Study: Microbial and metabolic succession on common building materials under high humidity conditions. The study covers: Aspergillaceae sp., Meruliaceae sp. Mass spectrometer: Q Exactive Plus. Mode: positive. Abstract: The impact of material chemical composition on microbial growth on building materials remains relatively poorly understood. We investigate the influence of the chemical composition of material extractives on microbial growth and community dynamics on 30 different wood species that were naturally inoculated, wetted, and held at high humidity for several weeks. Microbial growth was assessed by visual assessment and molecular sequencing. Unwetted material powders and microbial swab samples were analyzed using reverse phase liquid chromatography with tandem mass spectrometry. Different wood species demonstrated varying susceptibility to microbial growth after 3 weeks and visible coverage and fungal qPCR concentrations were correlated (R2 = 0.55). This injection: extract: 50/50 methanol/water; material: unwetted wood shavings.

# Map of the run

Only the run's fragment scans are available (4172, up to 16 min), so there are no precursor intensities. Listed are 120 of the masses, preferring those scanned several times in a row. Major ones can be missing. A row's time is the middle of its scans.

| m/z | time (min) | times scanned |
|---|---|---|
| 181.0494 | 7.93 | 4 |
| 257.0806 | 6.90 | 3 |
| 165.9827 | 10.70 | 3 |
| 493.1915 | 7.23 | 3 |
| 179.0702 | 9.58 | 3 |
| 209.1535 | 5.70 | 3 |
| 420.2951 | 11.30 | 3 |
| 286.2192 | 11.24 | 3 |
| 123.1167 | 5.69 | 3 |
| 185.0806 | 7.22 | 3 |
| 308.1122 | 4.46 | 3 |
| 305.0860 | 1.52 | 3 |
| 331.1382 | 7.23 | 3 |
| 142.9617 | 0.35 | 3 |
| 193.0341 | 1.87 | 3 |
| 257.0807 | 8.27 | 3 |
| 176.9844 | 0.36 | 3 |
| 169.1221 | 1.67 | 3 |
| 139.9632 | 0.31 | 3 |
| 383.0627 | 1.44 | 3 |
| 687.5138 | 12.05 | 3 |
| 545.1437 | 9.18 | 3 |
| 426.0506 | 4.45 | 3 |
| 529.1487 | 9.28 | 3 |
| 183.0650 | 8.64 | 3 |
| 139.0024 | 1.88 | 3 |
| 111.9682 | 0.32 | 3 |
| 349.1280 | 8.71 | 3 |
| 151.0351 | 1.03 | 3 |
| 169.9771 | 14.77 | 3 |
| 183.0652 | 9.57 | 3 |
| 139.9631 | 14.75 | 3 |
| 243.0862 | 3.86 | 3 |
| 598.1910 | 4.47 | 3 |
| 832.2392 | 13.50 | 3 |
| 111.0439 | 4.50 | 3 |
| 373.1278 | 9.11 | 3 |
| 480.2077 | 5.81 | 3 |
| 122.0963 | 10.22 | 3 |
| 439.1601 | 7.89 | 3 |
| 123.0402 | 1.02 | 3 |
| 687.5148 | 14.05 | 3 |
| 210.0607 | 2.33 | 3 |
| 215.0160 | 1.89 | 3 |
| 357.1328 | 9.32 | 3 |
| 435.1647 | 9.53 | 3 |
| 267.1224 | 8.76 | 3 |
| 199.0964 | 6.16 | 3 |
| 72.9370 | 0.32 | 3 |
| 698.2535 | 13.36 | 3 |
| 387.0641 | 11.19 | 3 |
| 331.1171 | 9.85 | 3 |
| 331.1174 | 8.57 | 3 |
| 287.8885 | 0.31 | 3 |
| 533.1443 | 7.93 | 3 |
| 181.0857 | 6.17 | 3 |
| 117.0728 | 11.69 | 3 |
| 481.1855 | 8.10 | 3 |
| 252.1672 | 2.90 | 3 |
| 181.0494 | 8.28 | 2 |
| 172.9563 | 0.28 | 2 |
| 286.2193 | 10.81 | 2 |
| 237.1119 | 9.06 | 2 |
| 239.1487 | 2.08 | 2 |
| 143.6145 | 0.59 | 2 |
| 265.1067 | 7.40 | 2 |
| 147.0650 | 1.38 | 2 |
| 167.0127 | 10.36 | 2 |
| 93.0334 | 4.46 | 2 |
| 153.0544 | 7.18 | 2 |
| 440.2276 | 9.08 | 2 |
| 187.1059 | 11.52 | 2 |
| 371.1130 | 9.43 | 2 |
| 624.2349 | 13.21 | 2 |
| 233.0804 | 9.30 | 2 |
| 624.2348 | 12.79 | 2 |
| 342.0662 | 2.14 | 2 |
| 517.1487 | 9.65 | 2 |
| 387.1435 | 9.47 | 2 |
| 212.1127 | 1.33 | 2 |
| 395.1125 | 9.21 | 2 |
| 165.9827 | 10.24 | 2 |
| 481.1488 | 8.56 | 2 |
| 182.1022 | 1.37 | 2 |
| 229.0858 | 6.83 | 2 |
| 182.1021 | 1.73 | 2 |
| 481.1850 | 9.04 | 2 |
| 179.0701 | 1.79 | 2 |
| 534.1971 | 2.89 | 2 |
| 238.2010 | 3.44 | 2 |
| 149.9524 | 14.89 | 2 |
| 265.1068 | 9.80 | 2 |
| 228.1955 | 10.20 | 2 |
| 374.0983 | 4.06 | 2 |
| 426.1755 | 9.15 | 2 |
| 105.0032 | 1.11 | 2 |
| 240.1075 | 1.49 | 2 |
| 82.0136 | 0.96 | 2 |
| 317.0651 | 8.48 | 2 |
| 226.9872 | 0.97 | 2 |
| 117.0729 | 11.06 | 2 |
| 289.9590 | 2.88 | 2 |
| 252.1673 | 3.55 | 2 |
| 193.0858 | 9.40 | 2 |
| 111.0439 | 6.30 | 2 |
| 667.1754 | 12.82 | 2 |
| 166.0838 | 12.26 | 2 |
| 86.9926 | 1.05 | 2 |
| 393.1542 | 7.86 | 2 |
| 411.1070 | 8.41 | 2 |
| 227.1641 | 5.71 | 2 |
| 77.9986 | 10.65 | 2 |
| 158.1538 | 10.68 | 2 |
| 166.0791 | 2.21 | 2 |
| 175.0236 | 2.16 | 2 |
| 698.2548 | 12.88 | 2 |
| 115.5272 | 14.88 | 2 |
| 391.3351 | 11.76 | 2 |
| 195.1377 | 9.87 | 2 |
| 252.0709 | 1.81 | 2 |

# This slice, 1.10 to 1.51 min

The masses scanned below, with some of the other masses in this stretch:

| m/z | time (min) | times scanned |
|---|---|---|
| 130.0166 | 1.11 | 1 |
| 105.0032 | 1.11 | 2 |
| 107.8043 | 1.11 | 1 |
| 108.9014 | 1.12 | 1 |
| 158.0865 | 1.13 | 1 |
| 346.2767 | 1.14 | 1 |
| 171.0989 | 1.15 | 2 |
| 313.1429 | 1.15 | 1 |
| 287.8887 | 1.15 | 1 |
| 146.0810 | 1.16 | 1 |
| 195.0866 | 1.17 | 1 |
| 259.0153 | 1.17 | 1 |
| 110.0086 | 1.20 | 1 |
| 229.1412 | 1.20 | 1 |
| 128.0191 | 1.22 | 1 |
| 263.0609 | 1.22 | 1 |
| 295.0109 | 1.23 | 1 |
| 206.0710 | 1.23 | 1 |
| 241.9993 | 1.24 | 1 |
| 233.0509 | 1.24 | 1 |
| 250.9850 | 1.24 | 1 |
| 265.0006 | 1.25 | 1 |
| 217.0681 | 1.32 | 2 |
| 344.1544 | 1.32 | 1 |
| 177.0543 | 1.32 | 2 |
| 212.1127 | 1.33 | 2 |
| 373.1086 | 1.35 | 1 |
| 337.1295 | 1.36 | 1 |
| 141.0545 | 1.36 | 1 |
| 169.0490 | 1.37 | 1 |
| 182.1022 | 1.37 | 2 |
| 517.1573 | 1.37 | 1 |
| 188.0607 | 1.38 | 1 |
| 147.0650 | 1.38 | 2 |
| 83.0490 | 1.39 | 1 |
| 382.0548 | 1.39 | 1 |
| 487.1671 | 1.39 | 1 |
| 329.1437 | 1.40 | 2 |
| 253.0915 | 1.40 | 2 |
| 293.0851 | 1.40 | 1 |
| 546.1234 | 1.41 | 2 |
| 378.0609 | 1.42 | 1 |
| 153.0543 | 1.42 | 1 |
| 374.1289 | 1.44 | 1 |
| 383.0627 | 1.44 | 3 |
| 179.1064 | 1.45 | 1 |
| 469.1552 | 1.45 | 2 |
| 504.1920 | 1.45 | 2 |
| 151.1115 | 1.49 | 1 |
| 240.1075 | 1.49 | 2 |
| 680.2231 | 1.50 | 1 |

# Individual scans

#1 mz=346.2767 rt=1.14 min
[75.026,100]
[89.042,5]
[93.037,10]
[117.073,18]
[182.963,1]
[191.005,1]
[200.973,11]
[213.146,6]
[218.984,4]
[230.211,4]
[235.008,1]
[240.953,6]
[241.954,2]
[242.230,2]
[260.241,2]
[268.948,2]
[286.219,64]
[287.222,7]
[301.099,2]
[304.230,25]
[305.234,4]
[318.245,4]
Precursor loses C3H6 to 304.230. Candidate ion formulas, none certain: C19H40NO2S+, score 0.26. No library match.

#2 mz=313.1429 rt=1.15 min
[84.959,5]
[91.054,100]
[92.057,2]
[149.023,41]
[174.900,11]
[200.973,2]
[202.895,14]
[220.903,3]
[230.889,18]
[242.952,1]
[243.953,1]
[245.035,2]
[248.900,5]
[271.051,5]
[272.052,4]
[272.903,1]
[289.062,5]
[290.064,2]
Benzyl butyl phthalate, CCCCOC(=O)c1ccccc1C(=O)OCc1ccccc1 or a close isomer (C19H20O4, [M+H]+).
Candidates for C19H20O4 [M+H]+, with the chance of each: Benzyl butyl phthalate, CCCCOC(=O)c1ccccc1C(=O)OCc1ccccc1, p=46%; something else, p=54%
Peak assignments: m/z 91.054 C7H7+; m/z 149.023 C8H5O3+

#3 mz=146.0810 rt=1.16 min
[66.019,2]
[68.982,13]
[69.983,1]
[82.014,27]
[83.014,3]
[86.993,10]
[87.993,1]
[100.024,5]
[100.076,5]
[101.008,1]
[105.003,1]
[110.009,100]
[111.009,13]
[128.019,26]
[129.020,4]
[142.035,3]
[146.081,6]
Tentative composition C6H12NO3+. Much of the strong signal is not assigned to this ion.

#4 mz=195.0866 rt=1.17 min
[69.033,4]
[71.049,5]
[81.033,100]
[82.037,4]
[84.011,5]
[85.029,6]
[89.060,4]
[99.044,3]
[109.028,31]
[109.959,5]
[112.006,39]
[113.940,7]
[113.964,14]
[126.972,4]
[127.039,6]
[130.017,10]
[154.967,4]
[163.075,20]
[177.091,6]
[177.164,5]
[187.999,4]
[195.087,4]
C7H15O6+; most likely C7H14O6 as [M+H]+. No structure assigned.
Candidates for C7H14O6 [M+H]+, with the chance of each: Quebrachitol, COC1C(O)C(O)C(O)C(O)C1O, p=20%; something else, p=80%
Peak assignments: m/z 69.033 C4H5O+; m/z 71.049 C4H7O+; m/z 81.033 C5H5O+; m/z 85.029 C4H5O2+; m/z 89.060 C4H9O2+; m/z 109.028 C6H5O2+; m/z 127.039 C6H7O3+; m/z 195.087 C7H15O6+ (precursor)

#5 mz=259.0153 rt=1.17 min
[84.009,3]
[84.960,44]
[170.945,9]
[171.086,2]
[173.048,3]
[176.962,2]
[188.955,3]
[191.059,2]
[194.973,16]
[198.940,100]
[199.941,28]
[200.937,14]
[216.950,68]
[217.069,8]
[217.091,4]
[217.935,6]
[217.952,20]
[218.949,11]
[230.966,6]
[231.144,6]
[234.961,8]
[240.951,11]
Reads as inorganic or metal-containing ion.

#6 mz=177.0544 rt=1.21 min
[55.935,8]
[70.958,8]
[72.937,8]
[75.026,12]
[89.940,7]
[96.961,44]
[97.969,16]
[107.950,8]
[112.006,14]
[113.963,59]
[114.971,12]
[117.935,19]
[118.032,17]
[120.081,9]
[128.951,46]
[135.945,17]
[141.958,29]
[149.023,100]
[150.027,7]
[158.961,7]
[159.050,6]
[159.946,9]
[M+H-H2O]+ of C10H10O4; best candidate, uncertain: Monoethyl phthalate, CCOC(=O)c1ccccc1C(=O)O. Much of the strong signal is not assigned to this ion.

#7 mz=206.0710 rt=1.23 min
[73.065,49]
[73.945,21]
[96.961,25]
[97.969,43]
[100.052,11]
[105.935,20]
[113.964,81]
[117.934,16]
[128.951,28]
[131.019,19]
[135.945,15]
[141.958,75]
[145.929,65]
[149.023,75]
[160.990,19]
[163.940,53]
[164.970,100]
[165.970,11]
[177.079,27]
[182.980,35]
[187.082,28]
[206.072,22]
No confident formula. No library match.

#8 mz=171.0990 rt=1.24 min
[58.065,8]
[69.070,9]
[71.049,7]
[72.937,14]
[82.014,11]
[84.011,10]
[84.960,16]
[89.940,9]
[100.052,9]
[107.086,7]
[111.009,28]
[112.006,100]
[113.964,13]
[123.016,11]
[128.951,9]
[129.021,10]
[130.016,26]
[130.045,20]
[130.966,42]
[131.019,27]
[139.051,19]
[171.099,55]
Tentative composition C7H16NaO3+. This ion alone may not settle the call. Much of the strong signal is not assigned to this ion.

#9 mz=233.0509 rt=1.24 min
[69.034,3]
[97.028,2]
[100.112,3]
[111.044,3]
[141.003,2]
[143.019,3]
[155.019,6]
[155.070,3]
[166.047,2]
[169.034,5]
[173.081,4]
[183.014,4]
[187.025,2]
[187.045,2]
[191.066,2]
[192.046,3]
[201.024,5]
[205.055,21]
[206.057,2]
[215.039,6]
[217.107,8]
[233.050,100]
Precursor loses H2O to 215.039, CO to 205.055, CH4O to 201.024, CH2O2 + H2O to 169.034. No confident formula. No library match.

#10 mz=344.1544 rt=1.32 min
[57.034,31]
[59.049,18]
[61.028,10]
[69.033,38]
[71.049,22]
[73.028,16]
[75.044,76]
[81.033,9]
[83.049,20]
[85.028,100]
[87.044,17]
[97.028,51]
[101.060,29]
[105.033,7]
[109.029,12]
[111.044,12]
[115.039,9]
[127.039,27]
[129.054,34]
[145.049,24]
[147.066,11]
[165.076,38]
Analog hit: Melibiose | OCC1OC(OCC2OC(O)C(O)C(O)C2O)C(O)C(O)C1O | [M+NH4]+ | delta -15.9949 | -O. That gives C12H22O10 ([M+NH4]+). The link is tentative.
Peak assignments: m/z 57.034 C3H5O+; m/z 61.028 C2H5O2+; m/z 69.033 C4H5O+; m/z 71.049 C4H7O+; m/z 73.028 C3H5O2+; m/z 75.044 C3H7O2+; m/z 81.033 C5H5O+; m/z 83.049 C5H7O+; m/z 85.028 C4H5O2+; m/z 87.044 C4H7O2+; m/z 97.028 C5H5O2+; m/z 101.060 C5H9O2+; m/z 109.029 C6H5O2+; m/z 111.044 C6H7O2+; m/z 115.039 C5H7O3+; m/z 127.039 C6H7O3+; m/z 129.054 C6H9O3+; m/z 145.049 C6H9O4+; m/z 147.066 C6H11O4+

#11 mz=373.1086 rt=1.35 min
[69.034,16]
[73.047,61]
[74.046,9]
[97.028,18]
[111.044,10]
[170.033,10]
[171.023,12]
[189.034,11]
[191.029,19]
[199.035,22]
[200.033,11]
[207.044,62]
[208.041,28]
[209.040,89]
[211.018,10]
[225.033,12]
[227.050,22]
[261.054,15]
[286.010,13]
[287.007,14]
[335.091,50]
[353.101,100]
Precursor loses HF to 353.101, C6H10O4 to 227.050. No confident formula. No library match.

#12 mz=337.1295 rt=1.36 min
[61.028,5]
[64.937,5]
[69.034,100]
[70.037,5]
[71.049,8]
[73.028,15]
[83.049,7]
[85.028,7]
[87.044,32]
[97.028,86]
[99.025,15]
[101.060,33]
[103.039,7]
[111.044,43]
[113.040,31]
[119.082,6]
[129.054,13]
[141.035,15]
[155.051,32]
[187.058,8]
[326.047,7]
By mass alone: 103.039 C4H7O3+, 87.044 C4H7O2+, 85.028 C4H5O2+, 73.028 C3H5O2+, 61.028 C2H5O2+. No confident formula. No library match.

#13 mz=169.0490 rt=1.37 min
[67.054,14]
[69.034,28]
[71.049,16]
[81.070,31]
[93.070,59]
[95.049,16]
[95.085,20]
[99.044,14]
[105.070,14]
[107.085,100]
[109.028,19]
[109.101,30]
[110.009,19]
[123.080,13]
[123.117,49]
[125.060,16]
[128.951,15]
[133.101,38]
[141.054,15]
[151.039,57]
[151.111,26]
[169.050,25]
C8H9O4+; most likely C8H8O4 as [M+H]+. No structure assigned.

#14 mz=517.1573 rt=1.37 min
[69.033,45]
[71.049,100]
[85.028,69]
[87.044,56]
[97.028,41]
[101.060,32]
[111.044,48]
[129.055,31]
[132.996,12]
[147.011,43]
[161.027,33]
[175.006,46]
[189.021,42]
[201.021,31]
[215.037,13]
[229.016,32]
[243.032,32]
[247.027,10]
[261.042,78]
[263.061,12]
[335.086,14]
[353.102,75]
By mass alone: 87.044 C4H7O2+, 85.028 C4H5O2+. No confident formula. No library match.

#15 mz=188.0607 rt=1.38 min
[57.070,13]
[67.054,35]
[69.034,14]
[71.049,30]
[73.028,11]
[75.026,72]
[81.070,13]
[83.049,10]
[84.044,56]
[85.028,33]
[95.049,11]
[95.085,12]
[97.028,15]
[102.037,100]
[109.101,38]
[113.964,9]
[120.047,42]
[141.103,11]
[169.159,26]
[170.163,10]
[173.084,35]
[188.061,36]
By mass alone: 109.101 C8H13+. No confident formula. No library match.

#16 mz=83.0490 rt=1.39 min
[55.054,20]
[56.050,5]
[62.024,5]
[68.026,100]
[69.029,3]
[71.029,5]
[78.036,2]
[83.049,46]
Ion formula C5H7O+; adduct and structure open.
Candidates for C5H6O [M+H]+, with the chance of each: 1-methylcycloprop-2-ene-1-carbaldehyde, CC1(C=O)C=C1, p=8%; 2-ethylcycloprop-2-en-1-one, CCc1cc1=O, p=7%; 1-ethenyl-2-oxabicyclo[1.1.0]butane, C=CC12CC1O2, p=4%; 1-ethynoxyprop-1-ene, C#COC=CC, p=4%; 2,3-dimethylcycloprop-2-en-1-one, Cc1c(C)c1=O, p=3%; something else, p=74%
Peak assignments: m/z 55.054 C4H7+; m/z 83.049 C5H7O+ (precursor)

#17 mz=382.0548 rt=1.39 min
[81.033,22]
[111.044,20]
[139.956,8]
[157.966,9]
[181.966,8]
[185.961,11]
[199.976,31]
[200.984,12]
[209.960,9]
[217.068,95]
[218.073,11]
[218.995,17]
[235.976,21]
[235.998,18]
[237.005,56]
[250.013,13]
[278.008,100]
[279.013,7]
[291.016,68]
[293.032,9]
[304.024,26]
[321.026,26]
Precursor loses C5H8O4 to 250.013, C6H10O4 to 235.998. By mass alone: 111.044 C6H7O2+. Candidate ion formulas, none certain: C11H16N3O10S+, score 0.08. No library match.

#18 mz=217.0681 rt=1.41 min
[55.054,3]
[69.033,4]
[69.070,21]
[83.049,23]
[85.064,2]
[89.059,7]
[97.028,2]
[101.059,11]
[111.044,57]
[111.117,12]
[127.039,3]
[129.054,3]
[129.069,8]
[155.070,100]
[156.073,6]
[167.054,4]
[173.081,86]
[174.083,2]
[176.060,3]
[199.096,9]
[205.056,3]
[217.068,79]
Ion formula C7H14NaO6+; adduct and structure open. This ion alone may not settle the call.

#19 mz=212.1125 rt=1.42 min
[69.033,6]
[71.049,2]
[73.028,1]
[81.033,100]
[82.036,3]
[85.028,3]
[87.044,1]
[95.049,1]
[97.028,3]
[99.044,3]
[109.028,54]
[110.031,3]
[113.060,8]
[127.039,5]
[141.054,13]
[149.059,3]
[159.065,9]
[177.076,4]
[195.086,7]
C7H14O6, [M+NH4]+: Quebrachitol or an isomer (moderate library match). COC1C(O)C(O)C(O)C(O)C1O.
Peak assignments: m/z 81.033 C5H5O+; m/z 109.028 C6H5O2+; m/z 127.039 C6H7O3+; m/z 141.054 C7H9O3+; m/z 159.065 C7H11O4+; m/z 177.076 C7H13O5+; m/z 195.086 C7H15O6+

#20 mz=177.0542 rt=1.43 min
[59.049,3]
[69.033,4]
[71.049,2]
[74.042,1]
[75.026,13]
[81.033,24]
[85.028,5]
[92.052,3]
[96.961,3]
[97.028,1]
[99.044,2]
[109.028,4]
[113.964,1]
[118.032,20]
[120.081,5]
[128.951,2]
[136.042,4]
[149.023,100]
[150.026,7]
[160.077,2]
[M+H-H2O]+ of C10H10O4; probably Monoethyl phthalate, CCOC(=O)c1ccccc1C(=O)O or a near isomer.
Candidates for C10H10O4 [M+H-H2O]+, with the chance of each: Monoethyl phthalate, CCOC(=O)c1ccccc1C(=O)O, p=18%; something else, p=82%
Peak assignments: m/z 69.033 C4H5O+; m/z 81.033 C5H5O+; m/z 85.028 C4H5O2+; m/z 149.023 C8H5O3+

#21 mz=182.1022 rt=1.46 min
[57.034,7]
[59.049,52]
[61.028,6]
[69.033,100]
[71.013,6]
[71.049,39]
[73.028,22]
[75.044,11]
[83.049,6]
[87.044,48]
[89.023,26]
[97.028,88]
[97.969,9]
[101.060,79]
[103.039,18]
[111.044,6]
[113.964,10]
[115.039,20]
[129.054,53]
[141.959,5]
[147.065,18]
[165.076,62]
Ion formula C6H16NO5+; adduct and structure open.
Peak assignments: m/z 57.034 C3H5O+; m/z 59.049 C3H7O+; m/z 61.028 C2H5O2+; m/z 69.033 C4H5O+; m/z 71.013 C3H3O2+; m/z 71.049 C4H7O+; m/z 73.028 C3H5O2+; m/z 75.044 C3H7O2+; m/z 83.049 C5H7O+; m/z 87.044 C4H7O2+; m/z 89.023 C3H5O3+; m/z 97.028 C5H5O2+; m/z 101.060 C5H9O2+; m/z 103.039 C4H7O3+; m/z 111.044 C6H7O2+; m/z 115.039 C5H7O3+; m/z 129.054 C6H9O3+; m/z 147.065 C6H11O4+; m/z 165.076 C6H13O5+

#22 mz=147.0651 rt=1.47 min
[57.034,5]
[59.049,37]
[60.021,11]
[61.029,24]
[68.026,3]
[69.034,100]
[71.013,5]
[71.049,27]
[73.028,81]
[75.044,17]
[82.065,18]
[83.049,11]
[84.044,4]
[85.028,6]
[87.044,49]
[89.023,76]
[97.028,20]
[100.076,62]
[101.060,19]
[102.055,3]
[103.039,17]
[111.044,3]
Ion formula C6H11O4+; adduct and structure open.
Peak assignments: m/z 57.034 C3H5O+; m/z 59.049 C3H7O+; m/z 61.029 C2H5O2+; m/z 69.034 C4H5O+; m/z 71.013 C3H3O2+; m/z 71.049 C4H7O+; m/z 73.028 C3H5O2+; m/z 75.044 C3H7O2+; m/z 83.049 C5H7O+; m/z 85.028 C4H5O2+; m/z 87.044 C4H7O2+; m/z 89.023 C3H5O3+; m/z 97.028 C5H5O2+; m/z 101.060 C5H9O2+; m/z 103.039 C4H7O3+

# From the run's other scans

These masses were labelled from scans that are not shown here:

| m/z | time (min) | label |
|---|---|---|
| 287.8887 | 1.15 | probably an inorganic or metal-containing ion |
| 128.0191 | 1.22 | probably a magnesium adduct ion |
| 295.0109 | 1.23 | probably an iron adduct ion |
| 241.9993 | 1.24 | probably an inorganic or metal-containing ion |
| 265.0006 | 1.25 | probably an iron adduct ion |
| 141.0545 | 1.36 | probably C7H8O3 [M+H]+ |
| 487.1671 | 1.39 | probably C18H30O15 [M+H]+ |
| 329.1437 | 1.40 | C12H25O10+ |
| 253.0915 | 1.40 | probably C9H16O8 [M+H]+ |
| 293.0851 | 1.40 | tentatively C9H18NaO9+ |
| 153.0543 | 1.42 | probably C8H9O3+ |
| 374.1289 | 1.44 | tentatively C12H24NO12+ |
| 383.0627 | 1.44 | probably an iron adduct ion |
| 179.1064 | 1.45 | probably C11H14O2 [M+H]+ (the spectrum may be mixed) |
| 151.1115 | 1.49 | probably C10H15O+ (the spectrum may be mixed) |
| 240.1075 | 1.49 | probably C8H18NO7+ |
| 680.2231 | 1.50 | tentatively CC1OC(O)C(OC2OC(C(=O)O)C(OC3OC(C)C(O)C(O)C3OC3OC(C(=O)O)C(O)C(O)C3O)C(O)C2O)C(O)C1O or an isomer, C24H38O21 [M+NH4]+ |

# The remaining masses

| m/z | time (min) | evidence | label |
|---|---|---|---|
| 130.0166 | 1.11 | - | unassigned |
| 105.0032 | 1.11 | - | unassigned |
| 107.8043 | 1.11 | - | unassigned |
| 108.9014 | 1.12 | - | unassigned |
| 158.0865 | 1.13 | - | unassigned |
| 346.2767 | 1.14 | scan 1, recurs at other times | unassigned (perhaps background, or a peak's tail) |
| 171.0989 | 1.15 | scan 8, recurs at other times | tentatively C7H16NaO3+ (the spectrum may be mixed) (perhaps background, or a peak's tail) |
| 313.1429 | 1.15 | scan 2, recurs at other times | Benzyl butyl phthalate or an isomer, C19H20O4 [M+H]+, usually a lab contaminant (perhaps background, or a peak's tail) |
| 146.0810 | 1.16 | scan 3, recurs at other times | tentatively C6H12NO3+ (the spectrum may be mixed) (perhaps background, or a peak's tail) |
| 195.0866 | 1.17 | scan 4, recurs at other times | probably C7H14O6 [M+H]+ (perhaps background, or a peak's tail) |
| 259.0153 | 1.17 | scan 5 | probably an inorganic or metal-containing ion |
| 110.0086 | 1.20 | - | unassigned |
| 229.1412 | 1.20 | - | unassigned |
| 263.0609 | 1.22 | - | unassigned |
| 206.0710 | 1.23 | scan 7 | unassigned |
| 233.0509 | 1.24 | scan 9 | unassigned |
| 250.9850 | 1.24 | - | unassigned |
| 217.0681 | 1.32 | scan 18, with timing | probably [M+Na]+ of the molecule that gives 212.1127 (tentatively Quebrachitol or an isomer) |
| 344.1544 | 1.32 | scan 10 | probably C12H22O10 [M+NH4]+ |
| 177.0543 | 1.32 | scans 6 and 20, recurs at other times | likely Monoethyl phthalate or an isomer, C10H10O4 [M+H-H2O]+, usually a lab contaminant (perhaps background, or a peak's tail) |
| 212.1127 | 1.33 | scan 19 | tentatively Quebrachitol or an isomer, C7H14O6 [M+NH4]+ |
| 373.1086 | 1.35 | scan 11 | unassigned |
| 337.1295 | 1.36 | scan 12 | unassigned |
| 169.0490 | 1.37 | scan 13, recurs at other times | probably C8H8O4 [M+H]+ (perhaps background, or a peak's tail) |
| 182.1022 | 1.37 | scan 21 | C6H16NO5+ |
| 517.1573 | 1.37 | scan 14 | unassigned |
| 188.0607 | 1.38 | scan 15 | unassigned |
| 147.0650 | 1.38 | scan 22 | C6H11O4+ |
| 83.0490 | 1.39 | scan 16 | C5H7O+ |
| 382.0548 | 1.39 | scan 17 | unassigned |
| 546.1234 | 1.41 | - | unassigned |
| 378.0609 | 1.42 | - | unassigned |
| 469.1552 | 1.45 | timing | probably [M+H-H2O]+ of the molecule that gives 487.1671 (C18H30O15) |
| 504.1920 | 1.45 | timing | probably [M+NH4]+ of the molecule that gives 487.1671 (C18H30O15) |

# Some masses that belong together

- At 1.33 min, 2 masses probably come from one molecule, tentatively Quebrachitol or an isomer (C7H14O6): 212.1127 [M+NH4]+ and 217.0681 [M+Na]+.
- At 1.39 min, 3 masses probably come from one molecule, C18H30O15: 487.1671 [M+H]+, 504.1920 [M+NH4]+ and 469.1552 [M+H-H2O]+.